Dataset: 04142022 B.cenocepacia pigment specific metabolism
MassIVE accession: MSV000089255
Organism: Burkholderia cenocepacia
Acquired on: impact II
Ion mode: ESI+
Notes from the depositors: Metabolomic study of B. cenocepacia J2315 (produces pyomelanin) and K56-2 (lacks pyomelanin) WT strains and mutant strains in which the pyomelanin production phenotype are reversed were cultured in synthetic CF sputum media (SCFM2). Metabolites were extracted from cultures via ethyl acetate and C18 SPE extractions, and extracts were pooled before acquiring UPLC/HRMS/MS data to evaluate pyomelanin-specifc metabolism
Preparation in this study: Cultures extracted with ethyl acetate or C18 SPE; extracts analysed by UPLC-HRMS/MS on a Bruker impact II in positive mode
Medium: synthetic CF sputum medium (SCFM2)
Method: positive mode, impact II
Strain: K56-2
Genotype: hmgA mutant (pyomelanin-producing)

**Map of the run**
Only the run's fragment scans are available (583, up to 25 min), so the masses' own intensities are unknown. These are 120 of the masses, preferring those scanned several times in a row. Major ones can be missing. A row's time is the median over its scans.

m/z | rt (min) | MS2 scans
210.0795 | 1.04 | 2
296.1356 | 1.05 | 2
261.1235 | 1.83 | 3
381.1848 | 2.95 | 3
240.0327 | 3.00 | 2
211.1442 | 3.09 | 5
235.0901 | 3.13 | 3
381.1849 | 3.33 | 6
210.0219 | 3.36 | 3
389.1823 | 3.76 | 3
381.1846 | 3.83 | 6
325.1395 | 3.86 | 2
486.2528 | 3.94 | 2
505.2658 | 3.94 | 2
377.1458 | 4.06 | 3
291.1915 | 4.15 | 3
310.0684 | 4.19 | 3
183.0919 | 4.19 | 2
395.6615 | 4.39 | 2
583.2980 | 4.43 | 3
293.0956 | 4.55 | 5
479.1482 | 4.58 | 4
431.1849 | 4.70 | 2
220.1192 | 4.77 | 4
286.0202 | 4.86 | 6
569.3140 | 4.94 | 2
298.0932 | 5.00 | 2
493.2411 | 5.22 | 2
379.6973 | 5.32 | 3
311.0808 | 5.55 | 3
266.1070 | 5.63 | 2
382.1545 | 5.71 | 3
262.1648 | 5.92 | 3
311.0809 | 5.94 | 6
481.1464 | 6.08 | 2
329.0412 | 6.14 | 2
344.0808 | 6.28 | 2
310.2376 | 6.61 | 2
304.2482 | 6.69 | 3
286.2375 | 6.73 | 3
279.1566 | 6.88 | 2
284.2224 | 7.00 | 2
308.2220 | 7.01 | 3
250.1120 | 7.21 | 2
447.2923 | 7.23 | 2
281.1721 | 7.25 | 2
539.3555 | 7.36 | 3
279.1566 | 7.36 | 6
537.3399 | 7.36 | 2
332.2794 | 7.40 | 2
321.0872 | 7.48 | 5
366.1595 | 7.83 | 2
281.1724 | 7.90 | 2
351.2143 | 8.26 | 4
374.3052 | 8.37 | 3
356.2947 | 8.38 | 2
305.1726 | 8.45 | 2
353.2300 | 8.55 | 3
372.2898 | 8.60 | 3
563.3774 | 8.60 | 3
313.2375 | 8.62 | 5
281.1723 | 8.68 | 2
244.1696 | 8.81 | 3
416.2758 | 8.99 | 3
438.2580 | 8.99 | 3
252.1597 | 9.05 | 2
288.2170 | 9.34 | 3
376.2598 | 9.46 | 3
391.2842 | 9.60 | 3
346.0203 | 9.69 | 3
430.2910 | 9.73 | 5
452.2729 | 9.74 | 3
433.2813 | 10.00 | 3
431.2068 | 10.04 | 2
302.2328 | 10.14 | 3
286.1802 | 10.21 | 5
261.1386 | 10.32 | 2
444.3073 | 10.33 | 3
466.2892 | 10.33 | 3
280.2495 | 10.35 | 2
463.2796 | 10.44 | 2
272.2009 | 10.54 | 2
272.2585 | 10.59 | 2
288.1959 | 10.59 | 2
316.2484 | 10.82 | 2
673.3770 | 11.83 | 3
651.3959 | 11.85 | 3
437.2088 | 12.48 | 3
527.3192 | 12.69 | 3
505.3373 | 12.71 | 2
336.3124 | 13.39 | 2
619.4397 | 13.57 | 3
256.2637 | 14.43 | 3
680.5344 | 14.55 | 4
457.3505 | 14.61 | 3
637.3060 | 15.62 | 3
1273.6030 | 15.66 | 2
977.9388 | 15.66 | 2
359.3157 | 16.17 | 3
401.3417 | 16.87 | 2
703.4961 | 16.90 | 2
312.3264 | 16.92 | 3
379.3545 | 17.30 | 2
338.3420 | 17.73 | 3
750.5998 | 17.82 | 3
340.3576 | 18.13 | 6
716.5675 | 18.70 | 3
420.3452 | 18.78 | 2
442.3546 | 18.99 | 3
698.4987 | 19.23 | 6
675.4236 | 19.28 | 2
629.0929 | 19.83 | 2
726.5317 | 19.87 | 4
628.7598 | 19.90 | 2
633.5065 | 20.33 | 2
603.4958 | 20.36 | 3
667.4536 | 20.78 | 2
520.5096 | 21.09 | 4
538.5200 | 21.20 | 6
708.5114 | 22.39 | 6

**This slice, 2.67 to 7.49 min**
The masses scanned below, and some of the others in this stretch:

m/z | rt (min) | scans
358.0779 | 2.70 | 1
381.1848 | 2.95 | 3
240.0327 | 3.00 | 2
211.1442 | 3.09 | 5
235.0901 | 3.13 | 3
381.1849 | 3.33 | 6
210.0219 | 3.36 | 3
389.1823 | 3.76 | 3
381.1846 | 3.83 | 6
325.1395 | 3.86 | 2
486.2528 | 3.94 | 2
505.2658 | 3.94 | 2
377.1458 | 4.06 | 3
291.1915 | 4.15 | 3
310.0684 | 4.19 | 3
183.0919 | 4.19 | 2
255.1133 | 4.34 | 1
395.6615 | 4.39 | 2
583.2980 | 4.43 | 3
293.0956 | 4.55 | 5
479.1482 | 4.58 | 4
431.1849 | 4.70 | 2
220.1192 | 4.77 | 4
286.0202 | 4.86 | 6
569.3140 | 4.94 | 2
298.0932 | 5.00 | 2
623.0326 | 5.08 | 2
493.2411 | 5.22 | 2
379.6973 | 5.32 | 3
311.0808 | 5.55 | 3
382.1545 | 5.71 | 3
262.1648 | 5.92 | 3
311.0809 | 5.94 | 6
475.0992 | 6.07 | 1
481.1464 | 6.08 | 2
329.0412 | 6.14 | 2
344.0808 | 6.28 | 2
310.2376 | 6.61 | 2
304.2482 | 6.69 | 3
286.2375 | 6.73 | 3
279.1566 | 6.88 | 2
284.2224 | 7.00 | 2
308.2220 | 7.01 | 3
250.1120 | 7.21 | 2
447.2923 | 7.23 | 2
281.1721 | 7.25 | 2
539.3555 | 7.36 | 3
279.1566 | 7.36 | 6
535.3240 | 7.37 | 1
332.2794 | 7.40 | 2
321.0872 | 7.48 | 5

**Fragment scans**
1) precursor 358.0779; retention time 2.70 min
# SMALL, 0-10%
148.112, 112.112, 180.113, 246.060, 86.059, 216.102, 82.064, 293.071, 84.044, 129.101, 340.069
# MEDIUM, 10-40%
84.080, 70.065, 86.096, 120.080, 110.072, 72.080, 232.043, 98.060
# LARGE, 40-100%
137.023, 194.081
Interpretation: Tentative formulas, best first: C14H16NO10+ 0.68. Assuming C14H16NO10+: peaks explained: 246.060 C9H12NO7+, 194.081 C10H12NO3+, 148.112 C10H14N+, 137.023 C7H5O3+, 120.080 C8H10N+, 98.060 C5H8NO+, 86.059 C4H8NO+, 84.080 C5H10N+, 84.044 C4H6NO+, 82.064 C5H8N+, 70.065 C4H8N+.

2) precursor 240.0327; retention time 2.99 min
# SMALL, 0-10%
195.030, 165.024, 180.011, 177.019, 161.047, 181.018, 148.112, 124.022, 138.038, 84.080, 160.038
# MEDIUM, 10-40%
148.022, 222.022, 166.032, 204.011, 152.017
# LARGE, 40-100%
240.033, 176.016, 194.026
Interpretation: Ion C10H10NO4S+, likely [M+H]+ of C10H9NO4S; structure open. (p = 0.98).
Possible structures for C10H9NO4S [M+H]+ (probability): 3-(1,3-benzothiazol-2-yl)-2,3-dihydroxypropanoic acid, O=C(O)C(O)C(O)c1nc2ccccc2s1 (0.07); 2-hydroxy-2-(3-oxo-4H-1,4-benzothiazin-2-yl)acetic acid, O=C(O)C(O)C1Sc2ccccc2NC1=O (0.04); something else (0.89)
Fragment ions: 240.033 C10H10NO4S+ precursor; 222.022 C10H8NO3S+ (H2O lost); 204.011 C10H6NO2S+ (2 H2O lost); 194.026 C9H8NO2S+ (CH2O2 lost); 180.011 C8H6NO2S+ (C2H4O2 lost); 176.016 C9H6NOS+ (CH2O2 + H2O lost); 166.032 C8H8NOS+ (C2H2O3 lost); 165.024 C8H7NOS+•; 152.017 C7H6NOS+ (C3H4O3 lost); 148.022 C8H6NS+ (C2H4O4 lost); 138.038 C7H8NS+ (C3H2O4 lost); 124.022 C6H6NS+ (C4H4O4 lost)

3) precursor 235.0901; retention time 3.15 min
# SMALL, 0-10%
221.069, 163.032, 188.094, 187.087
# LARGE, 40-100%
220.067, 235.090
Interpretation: Ion C12H15N2OS+, likely [M+H]+ of C12H14N2OS; structure open. (p = 0.75).
Fragment ions: 235.090 C12H15N2OS+ precursor; 220.067 C11H12N2OS+•; 187.087 C11H11N2O+ (CH4S lost); 163.032 C8H7N2S+ (C4H8O lost)

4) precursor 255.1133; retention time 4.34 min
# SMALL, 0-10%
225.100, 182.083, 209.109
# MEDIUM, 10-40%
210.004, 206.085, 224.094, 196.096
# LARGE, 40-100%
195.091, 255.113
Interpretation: Tentative composition C15H15N2O2+. (p = 0.75).
Fragment ions: 255.113 C15H15N2O2+ precursor; 224.094 C14H12N2O+•; 206.085 C14H10N2+•; 195.091 C13H11N2+ (C2H4O2 lost)

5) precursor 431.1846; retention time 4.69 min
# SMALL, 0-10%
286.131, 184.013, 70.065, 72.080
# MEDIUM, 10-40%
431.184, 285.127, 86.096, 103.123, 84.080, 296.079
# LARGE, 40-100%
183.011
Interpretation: Mass differences fit C6H10O4 to 285.127. Low-mass fragments fit 103.123 C5H15N2+, 86.096 C5H12N+, 70.065 C4H8N+. Possible markers: 86.096 (leucine or isoleucine immonium). Tentative formulas, best first: C19H31N2O7S+ 0.47.

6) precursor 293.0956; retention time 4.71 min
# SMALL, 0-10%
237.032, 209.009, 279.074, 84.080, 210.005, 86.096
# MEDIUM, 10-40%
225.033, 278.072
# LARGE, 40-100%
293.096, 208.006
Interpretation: Tentative composition C14H17N2O3S+. (p = 0.72).
Fragment ions: 293.096 C14H17N2O3S+ precursor; 278.072 C13H14N2O3S+•; 237.032 C10H9N2O3S+ (C4H8 lost); 225.033 C9H9N2O3S+ (C5H8 lost); 208.006 C9H6NO3S+ (C5H11N lost); 86.096 C5H12N+; 84.080 C5H10N+

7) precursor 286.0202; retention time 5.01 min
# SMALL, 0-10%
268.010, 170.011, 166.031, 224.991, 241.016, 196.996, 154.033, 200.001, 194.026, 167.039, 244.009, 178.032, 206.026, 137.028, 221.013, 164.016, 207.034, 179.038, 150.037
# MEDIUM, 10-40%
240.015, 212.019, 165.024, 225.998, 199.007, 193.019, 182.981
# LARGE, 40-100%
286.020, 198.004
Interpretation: Ion C11H12NO4S2+, likely [M+H]+ of C11H11NO4S2; structure open. (p = 0.81).
Fragment ions: 286.020 C11H12NO4S2+ precursor; 268.010 C11H10NO3S2+ (H2O lost); 244.009 C9H10NO3S2+ (C2H2O lost); 240.015 C10H10NO2S2+ (CH2O2 lost); 212.019 C9H10NOS2+ (C2H2O3 lost); 206.026 C10H8NO2S+ (CH4O2S lost); 200.001 C7H6NO4S+ (C4H6S lost); 198.004 C8H8NOS2+ (C3H4O3 lost); 194.026 C9H8NO2S+ (C2H4O2S lost); 193.019 C9H7NO2S+•; 182.981 C7H5NOS2+•; 178.032 C9H8NOS+ (C2H4O3S lost); 165.024 C8H7NOS+•; 154.033 C7H8NOS+ (C4H4O3S lost)

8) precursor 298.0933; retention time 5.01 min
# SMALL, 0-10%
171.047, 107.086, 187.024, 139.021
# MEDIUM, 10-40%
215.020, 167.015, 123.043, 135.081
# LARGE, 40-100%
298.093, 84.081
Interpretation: Low-mass fragments fit 107.086 C8H11+, 84.081 C5H10N+. Possible markers: 84.081 (lysine or pipecolate immonium). Tentative formulas, best first: C14H20NO2S2+ 0.38.

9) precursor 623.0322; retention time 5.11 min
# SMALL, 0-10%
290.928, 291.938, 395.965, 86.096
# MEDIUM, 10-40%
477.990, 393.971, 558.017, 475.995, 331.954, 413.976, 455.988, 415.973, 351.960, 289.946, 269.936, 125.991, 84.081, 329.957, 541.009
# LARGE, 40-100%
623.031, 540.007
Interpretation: Low-mass fragments fit 86.096 C5H12N+, 84.081 C5H10N+.

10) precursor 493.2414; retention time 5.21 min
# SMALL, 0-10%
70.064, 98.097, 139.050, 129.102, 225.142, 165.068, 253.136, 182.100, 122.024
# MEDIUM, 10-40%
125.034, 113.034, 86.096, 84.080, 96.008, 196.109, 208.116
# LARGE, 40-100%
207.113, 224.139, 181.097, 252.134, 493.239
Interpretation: Tentative composition C22H33N6O7+. (p = 0.54).
Fragment ions: 493.239 C22H33N6O7+ precursor; 252.134 C12H18N3O3+; 224.139 C11H18N3O2+; 207.113 C11H15N2O2+; 196.109 C9H14N3O2+; 181.097 C9H13N2O2+; 139.050 C6H7N2O2+; 129.102 C6H13N2O+; 125.034 C5H5N2O2+; 122.024 C6H4NO2+; 113.034 C4H5N2O2+; 98.097 C6H12N+; 96.008 C4H2NO2+; 86.096 C5H12N+; 84.080 C5H10N+; 70.064 C4H8N+

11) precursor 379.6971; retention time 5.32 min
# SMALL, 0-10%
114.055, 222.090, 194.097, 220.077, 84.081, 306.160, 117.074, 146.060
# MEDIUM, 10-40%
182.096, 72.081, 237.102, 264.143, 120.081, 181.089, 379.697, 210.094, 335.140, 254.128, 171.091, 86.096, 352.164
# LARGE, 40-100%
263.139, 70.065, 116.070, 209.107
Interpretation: Low-mass fragments fit 120.081 C8H10N+, 116.070 C5H10NO2+, 114.055 C5H8NO2+, 86.096 C5H12N+, 84.081 C5H10N+, 72.081 C4H10N+. Possible markers: 120.081 (phenylalanine immonium).

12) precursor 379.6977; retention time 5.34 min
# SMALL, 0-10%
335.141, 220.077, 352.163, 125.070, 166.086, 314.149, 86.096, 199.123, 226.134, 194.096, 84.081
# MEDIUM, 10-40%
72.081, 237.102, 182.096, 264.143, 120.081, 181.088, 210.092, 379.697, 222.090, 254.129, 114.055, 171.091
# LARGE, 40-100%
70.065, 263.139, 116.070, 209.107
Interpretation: Low-mass fragments fit 166.086 C9H12NO2+, 120.081 C8H10N+, 116.070 C5H10NO2+, 114.055 C5H8NO2+, 86.096 C5H12N+, 72.081 C4H10N+, 70.065 C4H8N+. Possible markers: 120.081 (phenylalanine immonium), 70.065 (proline immonium).

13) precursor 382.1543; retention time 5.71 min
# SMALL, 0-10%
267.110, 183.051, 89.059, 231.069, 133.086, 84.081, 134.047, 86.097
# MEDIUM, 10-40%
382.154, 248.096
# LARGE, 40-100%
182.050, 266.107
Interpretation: Ion C16H24N5O4S+, likely [M+H]+ of C16H23N5O4S; structure open. (p = 0.93). Likely class: Purine nucleosides.
Possible structures for C16H23N5O4S [M+H]+ (probability): CSc1nc(NCC=C(C)CO)c2ncn(C3CC(O)C(CO)O3)c2n1 (in silico) (0.20); something else (0.80)
Fragment ions: 382.154 C16H24N5O4S+ precursor; 266.107 C11H16N5OS+ (C5H8O3 lost); 248.096 C11H14N5S+ (C5H10O4 lost); 231.069 C10H15O4S+ (C6H9N5 lost); 182.050 C6H8N5S+

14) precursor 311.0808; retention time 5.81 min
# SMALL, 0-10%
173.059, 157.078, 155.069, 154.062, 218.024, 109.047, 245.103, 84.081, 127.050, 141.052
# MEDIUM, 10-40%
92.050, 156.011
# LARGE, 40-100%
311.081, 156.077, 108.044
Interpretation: [M+H]+ of C12H14N4O4S, probably Sulfadimethoxine, COc1cc(NS(=O)(=O)c2ccc(N)cc2)nc(OC)n1. (p = 0.78). Likely class: Benzene and substituted derivatives.
Possible structures for C12H14N4O4S [M+H]+ (probability): Sulfadimethoxine, COc1cc(NS(=O)(=O)c2ccc(N)cc2)nc(OC)n1 (0.78); sulphamoprine, COc1cc(OC)nc(NS(=O)(=O)c2ccc(N)cc2)n1 (0.09); Sulfadoxine, COc1ncnc(NS(=O)(=O)c2ccc(N)cc2)c1OC (0.05); something else (0.08)
Fragment ions: 311.081 C12H15N4O4S+ precursor; 245.103 C12H13N4O2+ (H2O2S lost); 156.077 C6H10N3O2+ (C6H5NO2S lost); 156.011 C6H6NO2S+ (C6H9N3O2 lost); 154.062 C6H8N3O2+ (C6H7NO2S lost); 127.050 C5H7N2O2+ (C7H8N2O2S lost); 108.044 C6H6NO+; 92.050 C6H6N+; 84.081 C5H10N+

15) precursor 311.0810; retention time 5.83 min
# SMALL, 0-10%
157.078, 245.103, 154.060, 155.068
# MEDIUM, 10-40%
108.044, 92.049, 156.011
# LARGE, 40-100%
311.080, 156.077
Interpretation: [M+H]+ of C12H14N4O4S, probably Sulfadimethoxine, COc1cc(NS(=O)(=O)c2ccc(N)cc2)nc(OC)n1. (p = 0.78). Likely class: Benzene and substituted derivatives.
Possible structures for C12H14N4O4S [M+H]+ (probability): Sulfadimethoxine, COc1cc(NS(=O)(=O)c2ccc(N)cc2)nc(OC)n1 (0.78); sulphamoprine, COc1cc(OC)nc(NS(=O)(=O)c2ccc(N)cc2)n1 (0.09); Sulfadoxine, COc1ncnc(NS(=O)(=O)c2ccc(N)cc2)c1OC (0.05); something else (0.08)
Fragment ions: 311.080 C12H15N4O4S+ precursor; 245.103 C12H13N4O2+ (H2O2S lost); 156.077 C6H10N3O2+ (C6H5NO2S lost); 156.011 C6H6NO2S+ (C6H9N3O2 lost); 154.060 C6H8N3O2+ (C6H7NO2S lost); 108.044 C6H6NO+; 92.049 C6H6N+

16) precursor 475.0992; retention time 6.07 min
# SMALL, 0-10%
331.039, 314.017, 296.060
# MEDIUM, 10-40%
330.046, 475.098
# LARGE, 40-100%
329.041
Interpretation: Mass differences fit C6H10O4 to 329.041. Tentative formulas, best first: C22H23N2O6S2+ 0.57. Top candidate: [M+H]+ of C22H22N2O6S2. Assuming C22H23N2O6S2+: fragments: 331.039 C15H11N2O5S+, 329.041 C16H13N2O2S2+.

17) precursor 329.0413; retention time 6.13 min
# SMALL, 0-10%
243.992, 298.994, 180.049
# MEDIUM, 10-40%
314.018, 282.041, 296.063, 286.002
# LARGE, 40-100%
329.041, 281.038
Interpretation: Tentative composition C16H13N2O2S2+. (p = 0.53).
Fragment ions: 329.041 C16H13N2O2S2+ precursor; 314.018 C15H10N2O2S2+•; 281.038 C15H9N2O2S+ (CH4S lost)

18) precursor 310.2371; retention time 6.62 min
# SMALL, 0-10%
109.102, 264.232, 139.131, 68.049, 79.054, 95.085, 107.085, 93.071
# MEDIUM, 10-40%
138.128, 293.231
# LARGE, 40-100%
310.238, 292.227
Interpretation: The ion is C18H32NO3+. (p = 0.99).
Fragment ions: 310.238 C18H32NO3+ precursor; 292.227 C18H30NO2+ (H2O lost); 264.232 C17H30NO+ (CH2O2 lost); 138.128 C9H16N+ (C9H16O3 lost); 109.102 C8H13+; 107.085 C8H11+; 95.085 C7H11+; 79.054 C6H7+; 68.049 C4H6N+

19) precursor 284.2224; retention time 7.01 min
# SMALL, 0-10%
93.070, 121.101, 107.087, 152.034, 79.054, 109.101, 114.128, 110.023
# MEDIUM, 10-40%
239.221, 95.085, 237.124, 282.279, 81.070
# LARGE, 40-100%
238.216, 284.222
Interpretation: The ion is C16H30NO3+. (p = 0.98).
Fragment ions: 284.222 C16H30NO3+ precursor; 238.216 C15H28NO+ (CH2O2 lost); 121.101 C9H13+ (C7H17NO3 lost); 114.128 C7H16N+ (C9H14O3 lost); 110.023 C5H4NO2+; 109.101 C8H13+ (C8H17NO3 lost); 95.085 C7H11+ (C9H19NO3 lost); 93.070 C7H9+ (C9H21NO3 lost); 81.070 C6H9+; 79.054 C6H7+

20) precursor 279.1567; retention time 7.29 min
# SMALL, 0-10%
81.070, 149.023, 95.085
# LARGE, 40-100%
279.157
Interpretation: Tentative composition C14H24NaO4+. This scan alone may not settle the call. (p = 0.88).
Fragment ions: 279.157 C14H24NaO4+ precursor; 95.085 C7H11+ (C7H13NaO4 lost); 81.070 C6H9+ (C8H15NaO4 lost)

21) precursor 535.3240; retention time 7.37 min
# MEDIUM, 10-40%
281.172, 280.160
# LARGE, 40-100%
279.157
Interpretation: The ion is C28H48NaO8+. (p = 0.99).
Fragment ions: 281.172 C14H26NaO4+; 279.157 C14H24NaO4+

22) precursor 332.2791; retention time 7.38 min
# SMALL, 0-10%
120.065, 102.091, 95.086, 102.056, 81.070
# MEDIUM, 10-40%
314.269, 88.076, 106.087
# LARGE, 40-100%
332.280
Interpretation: The ion is C18H38NO4+. (p = 0.97).
Possible structures for C18H37NO4 [M+H]+ (probability): O=C(O)CCCCCCCCCCCCCN(CCO)CCO (in silico) (0.17); something else (0.83)
Fragment ions: 332.280 C18H38NO4+ precursor; 314.269 C18H36NO3+ (H2O lost); 120.065 C4H10NO3+; 106.087 C4H12NO2+; 102.091 C5H12NO+; 102.056 C4H8NO2+; 95.086 C7H11+; 88.076 C4H10NO+; 81.070 C6H9+

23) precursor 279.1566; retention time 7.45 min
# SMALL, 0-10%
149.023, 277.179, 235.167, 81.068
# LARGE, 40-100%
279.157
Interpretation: Tentative composition C14H24NaO4+.

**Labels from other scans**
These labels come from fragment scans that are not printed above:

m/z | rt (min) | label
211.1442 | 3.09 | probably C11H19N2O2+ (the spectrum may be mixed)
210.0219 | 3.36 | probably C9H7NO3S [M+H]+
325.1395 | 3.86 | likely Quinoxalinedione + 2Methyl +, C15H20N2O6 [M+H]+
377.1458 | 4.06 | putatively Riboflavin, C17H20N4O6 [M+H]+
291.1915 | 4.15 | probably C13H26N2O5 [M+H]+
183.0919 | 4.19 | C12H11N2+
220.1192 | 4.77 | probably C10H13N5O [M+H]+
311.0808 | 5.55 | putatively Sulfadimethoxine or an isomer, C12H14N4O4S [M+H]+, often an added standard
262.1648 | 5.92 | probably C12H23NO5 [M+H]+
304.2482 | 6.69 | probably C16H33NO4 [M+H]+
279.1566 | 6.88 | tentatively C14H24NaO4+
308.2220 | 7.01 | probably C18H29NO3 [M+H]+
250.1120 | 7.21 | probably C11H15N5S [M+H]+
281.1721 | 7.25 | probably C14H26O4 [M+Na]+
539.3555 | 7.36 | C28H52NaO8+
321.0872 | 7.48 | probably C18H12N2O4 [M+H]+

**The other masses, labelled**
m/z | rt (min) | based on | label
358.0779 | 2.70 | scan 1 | not assigned
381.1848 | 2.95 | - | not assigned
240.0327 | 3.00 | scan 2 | probably C10H9NO4S [M+H]+
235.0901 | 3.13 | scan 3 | probably C12H14N2OS [M+H]+
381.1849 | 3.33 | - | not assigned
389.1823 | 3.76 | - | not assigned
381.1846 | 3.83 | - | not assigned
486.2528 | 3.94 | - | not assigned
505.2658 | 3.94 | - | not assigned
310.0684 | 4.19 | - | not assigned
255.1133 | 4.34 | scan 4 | tentatively C15H15N2O2+
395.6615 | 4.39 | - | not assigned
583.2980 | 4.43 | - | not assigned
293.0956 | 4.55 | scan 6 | tentatively C14H17N2O3S+
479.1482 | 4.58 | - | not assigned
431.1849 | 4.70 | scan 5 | not assigned
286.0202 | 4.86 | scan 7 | probably C11H11NO4S2 [M+H]+
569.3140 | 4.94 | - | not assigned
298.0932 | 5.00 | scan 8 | not assigned
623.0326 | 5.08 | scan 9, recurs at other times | not assigned (perhaps background, or a peak's tail)
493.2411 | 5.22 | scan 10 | tentatively C22H33N6O7+
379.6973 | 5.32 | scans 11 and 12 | not assigned
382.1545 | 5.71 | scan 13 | probably C16H23N5O4S [M+H]+
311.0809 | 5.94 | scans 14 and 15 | likely Sulfadimethoxine, C12H14N4O4S [M+H]+, often an added standard
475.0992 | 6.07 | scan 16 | not assigned
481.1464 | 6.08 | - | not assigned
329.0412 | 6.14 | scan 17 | tentatively C16H13N2O2S2+
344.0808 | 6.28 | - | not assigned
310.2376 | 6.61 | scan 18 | C18H32NO3+
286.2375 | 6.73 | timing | probably [M+H-H2O]+ of the molecule that gives 304.2482 (C16H33NO4)
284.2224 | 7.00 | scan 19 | C16H30NO3+
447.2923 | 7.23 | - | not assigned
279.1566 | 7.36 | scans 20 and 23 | tentatively C14H24NaO4+
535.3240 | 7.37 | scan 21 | C28H48NaO8+
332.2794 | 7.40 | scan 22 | C18H38NO4+

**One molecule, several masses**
- At 6.69 min, 2 masses probably come from one molecule, C16H33NO4: 304.2482 [M+H]+ and 286.2375 [M+H-H2O]+.